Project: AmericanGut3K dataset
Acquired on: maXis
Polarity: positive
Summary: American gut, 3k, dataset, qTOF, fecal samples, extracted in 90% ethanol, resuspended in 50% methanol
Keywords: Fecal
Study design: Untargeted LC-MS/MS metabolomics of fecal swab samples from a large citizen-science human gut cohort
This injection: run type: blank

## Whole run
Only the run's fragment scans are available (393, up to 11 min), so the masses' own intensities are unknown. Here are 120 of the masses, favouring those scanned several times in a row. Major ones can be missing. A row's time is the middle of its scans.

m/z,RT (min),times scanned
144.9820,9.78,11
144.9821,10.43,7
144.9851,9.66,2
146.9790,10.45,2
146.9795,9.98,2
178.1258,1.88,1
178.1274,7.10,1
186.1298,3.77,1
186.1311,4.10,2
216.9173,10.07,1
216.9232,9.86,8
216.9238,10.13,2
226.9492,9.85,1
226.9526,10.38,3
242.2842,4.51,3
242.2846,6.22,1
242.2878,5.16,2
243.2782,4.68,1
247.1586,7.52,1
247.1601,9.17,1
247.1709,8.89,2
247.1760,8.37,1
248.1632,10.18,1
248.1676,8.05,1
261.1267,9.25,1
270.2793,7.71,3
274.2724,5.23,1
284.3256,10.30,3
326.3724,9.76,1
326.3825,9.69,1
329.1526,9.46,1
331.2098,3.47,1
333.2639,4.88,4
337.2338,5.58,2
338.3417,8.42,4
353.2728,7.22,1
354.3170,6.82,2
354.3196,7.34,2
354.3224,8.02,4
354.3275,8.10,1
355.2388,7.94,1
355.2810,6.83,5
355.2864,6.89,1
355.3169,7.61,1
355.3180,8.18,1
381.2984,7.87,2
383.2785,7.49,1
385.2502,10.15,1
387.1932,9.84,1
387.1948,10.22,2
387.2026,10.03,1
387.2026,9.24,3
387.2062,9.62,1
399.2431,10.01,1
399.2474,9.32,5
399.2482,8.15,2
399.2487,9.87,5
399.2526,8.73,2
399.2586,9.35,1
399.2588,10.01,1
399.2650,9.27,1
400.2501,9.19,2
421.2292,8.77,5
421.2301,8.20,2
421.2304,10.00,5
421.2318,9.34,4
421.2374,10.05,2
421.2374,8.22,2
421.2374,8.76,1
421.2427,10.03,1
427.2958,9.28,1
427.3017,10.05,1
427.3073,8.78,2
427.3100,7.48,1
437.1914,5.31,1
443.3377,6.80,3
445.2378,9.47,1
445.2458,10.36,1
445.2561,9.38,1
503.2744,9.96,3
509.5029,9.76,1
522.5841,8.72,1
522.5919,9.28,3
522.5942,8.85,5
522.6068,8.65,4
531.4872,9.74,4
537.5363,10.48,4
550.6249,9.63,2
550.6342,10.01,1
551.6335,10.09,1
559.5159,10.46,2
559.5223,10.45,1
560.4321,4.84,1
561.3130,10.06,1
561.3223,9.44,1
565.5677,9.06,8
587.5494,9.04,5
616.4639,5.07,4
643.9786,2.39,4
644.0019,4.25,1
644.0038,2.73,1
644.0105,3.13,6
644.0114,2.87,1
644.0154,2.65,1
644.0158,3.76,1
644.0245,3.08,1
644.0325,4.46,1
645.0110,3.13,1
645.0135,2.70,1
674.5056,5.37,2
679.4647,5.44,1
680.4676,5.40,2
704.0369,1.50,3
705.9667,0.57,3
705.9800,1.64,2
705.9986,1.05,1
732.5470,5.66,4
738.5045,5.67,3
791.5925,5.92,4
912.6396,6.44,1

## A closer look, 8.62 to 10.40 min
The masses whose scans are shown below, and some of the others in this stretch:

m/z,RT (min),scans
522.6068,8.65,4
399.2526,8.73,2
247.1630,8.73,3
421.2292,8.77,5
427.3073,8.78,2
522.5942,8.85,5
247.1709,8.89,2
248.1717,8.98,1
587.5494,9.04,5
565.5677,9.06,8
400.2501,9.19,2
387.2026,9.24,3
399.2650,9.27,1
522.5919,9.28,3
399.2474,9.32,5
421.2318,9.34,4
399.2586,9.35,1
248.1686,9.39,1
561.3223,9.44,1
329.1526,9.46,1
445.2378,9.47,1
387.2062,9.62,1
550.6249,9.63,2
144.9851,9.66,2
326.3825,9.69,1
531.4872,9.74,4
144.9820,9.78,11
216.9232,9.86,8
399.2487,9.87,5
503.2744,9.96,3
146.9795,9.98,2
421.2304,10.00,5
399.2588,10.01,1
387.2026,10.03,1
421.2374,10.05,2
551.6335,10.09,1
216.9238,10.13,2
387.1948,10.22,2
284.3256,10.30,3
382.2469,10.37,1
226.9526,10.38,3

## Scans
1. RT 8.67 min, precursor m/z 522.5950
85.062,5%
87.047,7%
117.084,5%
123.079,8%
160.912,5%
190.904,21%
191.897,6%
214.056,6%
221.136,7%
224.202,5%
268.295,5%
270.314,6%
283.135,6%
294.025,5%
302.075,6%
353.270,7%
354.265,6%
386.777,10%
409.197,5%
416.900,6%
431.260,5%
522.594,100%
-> Best ion formula, uncertain: C36H76N+. This scan alone may not settle the call.

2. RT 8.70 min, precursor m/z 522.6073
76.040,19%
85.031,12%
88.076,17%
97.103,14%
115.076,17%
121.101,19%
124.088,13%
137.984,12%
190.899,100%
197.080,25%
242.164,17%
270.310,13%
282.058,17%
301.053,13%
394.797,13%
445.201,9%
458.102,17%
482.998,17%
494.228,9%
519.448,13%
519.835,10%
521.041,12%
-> Fragments with one fitting formula: 121.101 C9H13+, 88.076 C4H10NO+, 76.040 C2H6NO2+.

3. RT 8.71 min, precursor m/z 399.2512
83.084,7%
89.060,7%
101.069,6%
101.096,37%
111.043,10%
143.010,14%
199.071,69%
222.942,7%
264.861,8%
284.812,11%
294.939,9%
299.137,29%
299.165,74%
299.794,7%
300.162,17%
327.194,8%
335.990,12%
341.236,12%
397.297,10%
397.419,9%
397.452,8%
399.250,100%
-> Ion formula C18H40O7P+; adduct and structure open. This scan alone may not settle the call.

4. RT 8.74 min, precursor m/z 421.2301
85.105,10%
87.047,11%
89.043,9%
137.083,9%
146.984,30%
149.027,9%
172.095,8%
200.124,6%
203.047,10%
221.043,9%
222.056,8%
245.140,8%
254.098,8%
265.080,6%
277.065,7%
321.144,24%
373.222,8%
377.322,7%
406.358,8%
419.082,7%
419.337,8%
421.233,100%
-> Ion formula C18H39NaO7P+; adduct and structure open. This scan alone may not settle the call.

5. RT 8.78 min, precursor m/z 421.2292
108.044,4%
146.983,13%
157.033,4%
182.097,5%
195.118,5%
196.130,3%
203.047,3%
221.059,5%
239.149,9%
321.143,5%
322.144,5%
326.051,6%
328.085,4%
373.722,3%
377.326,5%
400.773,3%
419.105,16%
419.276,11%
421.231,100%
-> Ion formula C18H39NaO7P+; adduct and structure open. This scan alone may not settle the call.

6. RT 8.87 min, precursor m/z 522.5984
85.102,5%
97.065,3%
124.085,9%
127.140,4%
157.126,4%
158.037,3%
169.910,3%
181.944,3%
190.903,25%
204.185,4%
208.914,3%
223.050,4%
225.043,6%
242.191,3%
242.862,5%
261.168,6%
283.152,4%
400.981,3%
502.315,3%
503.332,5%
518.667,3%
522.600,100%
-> Best ion formula, uncertain: C36H76N+. This scan alone may not settle the call.

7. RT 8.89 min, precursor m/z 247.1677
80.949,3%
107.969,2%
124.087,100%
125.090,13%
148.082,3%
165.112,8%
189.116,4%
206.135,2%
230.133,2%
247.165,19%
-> Best ion formula, uncertain: C12H19N6+. This scan alone may not settle the call.
Annotated peaks: 247.165 = C12H19N6+ (precursor) | 124.087 = C6H10N3+

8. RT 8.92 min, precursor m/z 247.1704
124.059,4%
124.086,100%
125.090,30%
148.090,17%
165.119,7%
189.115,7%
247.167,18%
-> Best ion formula, uncertain: C16H23O2+. This scan alone may not settle the call. Much of the strong signal is not assigned to this ion.

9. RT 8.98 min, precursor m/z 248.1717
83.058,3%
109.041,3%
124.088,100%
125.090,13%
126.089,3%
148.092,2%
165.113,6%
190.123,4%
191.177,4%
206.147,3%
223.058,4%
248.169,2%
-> Best ion formula, uncertain: C16H23O2+. The selected precursor is its M+1 isotope peak.

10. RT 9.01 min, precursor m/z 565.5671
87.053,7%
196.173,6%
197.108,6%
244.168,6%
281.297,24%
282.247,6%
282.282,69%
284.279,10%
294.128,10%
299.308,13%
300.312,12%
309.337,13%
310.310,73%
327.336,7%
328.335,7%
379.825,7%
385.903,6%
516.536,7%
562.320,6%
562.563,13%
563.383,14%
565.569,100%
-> Best ion formula, uncertain: C36H73N2O2+.

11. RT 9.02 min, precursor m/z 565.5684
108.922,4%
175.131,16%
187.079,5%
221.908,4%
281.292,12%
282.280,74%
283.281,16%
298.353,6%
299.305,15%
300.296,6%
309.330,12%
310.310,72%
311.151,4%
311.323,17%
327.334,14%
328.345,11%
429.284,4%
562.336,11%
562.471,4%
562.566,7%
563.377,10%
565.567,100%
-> Best ion formula, uncertain: C36H73N2O2+.
Ranked candidates for C36H72N2O2 [M+H]+: N-[2-(hexadecanoylamino)ethyl]octadecanamide, CCCCCCCCCCCCCCCCCC(=O)NCCNC(=O)CCCCCCCCCCCCCCC, p=0.22 | N-[4-(hexadecanoylamino)butyl]hexadecanamide, CCCCCCCCCCCCCCCC(=O)NCCCCNC(=O)CCCCCCCCCCCCCCC, p=0.12 | something else, p=0.66
Annotated peaks: 565.567 = C36H73N2O2+ (precursor) | 327.334 = C20H43N2O+ | 310.310 = C20H40NO+ | 299.305 = C18H39N2O+ | 282.280 = C18H36NO+

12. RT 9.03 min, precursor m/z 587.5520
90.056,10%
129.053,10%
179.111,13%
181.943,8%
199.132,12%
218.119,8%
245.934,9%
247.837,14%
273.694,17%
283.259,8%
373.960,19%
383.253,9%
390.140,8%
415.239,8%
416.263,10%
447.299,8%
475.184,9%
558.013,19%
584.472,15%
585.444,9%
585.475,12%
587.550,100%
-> Best ion formula, uncertain: C36H72N2NaO2+. Another ion of the same compound would help confirm this. Much of the strong signal is not assigned to this ion.

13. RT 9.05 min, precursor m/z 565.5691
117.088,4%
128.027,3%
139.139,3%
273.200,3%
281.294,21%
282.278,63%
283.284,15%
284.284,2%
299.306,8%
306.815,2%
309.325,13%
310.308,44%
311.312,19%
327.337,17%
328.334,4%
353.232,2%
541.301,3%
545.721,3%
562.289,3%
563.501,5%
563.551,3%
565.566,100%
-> [M+H]+ of C36H72N2O2; probably N-[2-(hexadecanoylamino)ethyl]octadecanamide, CCCCCCCCCCCCCCCCCC(=O)NCCNC(=O)CCCCCCCCCCCCCCC or a near isomer. This scan alone may not settle the call.
Annotated peaks: 565.566 = C36H73N2O2+ (precursor) | 327.337 = C20H43N2O+ | 309.325 = C20H41N2+ | 299.306 = C18H39N2O+ | 282.278 = C18H36NO+ | 281.294 = C18H37N2+

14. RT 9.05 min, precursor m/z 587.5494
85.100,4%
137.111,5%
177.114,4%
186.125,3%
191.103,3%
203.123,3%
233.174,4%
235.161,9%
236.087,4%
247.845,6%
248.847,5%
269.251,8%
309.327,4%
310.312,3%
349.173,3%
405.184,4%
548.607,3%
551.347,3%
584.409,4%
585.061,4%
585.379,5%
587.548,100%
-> Appears at about the same time as scan 13, and the two masses fit one molecule, C36H72N2O2, as [M+H]+ there and [M+Na]+ here. So this ion is probably C36H72N2NaO2+.

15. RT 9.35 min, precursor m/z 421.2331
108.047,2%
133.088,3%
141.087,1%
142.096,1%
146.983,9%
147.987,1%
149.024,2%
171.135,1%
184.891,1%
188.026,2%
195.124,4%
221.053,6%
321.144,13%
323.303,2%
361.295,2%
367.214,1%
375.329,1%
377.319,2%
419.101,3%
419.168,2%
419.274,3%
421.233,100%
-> [M+Na]+ of C18H39O7P; best candidate, uncertain: Tri(butoxyethyl)phosphate, CCCCOCCOP(=O)(OCCOCCCC)OCCOCCCC.

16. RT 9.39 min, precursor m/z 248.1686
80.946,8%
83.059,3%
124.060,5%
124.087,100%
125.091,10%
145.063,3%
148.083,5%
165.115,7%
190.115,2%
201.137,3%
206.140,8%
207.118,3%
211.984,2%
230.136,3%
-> Best ion formula, uncertain: C12H19N6+. The selected precursor is its M+1 isotope peak.

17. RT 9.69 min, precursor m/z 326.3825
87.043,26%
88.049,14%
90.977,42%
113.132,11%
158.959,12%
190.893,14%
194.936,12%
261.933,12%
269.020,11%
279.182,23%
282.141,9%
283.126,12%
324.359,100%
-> Fragments with one fitting formula: 113.132 C8H17+, 87.043 C4H7O2+.

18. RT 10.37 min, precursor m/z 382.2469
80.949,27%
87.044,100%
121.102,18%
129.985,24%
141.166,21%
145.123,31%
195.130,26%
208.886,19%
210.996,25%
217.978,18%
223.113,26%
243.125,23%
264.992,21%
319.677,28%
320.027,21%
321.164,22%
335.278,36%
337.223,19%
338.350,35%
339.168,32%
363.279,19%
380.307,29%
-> Fragments with one fitting formula: 145.123 C8H17O2+, 121.102 C9H13+, 87.044 C4H7O2+.

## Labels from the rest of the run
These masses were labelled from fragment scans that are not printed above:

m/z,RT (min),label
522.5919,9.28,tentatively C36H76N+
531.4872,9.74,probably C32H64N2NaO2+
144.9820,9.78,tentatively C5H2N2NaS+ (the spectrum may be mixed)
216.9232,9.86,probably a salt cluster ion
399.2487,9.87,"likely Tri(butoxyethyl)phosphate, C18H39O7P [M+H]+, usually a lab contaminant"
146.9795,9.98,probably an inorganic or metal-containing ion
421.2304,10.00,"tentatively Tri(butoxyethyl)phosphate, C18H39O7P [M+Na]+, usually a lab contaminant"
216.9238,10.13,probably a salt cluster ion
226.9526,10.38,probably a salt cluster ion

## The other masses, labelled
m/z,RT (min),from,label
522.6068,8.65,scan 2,not assigned
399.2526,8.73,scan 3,probably C18H40O7P+
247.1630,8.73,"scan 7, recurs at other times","tentatively C12H19N6+ (perhaps background, or a peak's tail)"
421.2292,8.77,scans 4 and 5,probably C18H39NaO7P+
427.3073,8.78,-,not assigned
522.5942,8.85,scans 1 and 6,tentatively C36H76N+
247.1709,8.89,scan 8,tentatively C16H23O2+ (the spectrum may be mixed)
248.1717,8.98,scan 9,perhaps an isotope peak of C16H23O2+
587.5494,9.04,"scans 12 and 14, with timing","probably [M+Na]+ of the molecule that gives 565.5677 (likely N-[2-(hexadecanoylamino)ethyl]octadecanamide or an isomer), usually a lab contaminant"
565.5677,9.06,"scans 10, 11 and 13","likely N-[2-(hexadecanoylamino)ethyl]octadecanamide or an isomer, C36H72N2O2 [M+H]+, usually a lab contaminant"
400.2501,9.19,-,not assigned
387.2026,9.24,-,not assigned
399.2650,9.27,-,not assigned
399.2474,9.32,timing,"probably [M+H]+ of the molecule that gives 421.2318 (tentatively Tri(butoxyethyl)phosphate), usually a lab contaminant"
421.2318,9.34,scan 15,"tentatively Tri(butoxyethyl)phosphate, C18H39O7P [M+Na]+, usually a lab contaminant"
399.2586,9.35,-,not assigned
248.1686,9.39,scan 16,perhaps an isotope peak of C12H19N6+
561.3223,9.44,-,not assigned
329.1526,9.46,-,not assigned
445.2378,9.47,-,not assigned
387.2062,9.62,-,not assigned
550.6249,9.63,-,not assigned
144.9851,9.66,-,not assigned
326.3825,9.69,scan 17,not assigned
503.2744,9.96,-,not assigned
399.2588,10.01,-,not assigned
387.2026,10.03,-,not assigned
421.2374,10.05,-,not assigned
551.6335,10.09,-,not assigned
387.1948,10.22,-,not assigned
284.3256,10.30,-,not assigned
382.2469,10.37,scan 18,not assigned

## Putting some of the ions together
- At 9.06 min, 2 masses probably come from one molecule, likely N-[2-(hexadecanoylamino)ethyl]octadecanamide or an isomer (C36H72N2O2), usually a lab contaminant: 565.5677 [M+H]+ and 587.5494 [M+Na]+.
- At 9.34 min, 2 masses probably come from one molecule, tentatively Tri(butoxyethyl)phosphate (C18H39O7P), usually a lab contaminant: 421.2318 [M+Na]+ and 399.2474 [M+H]+.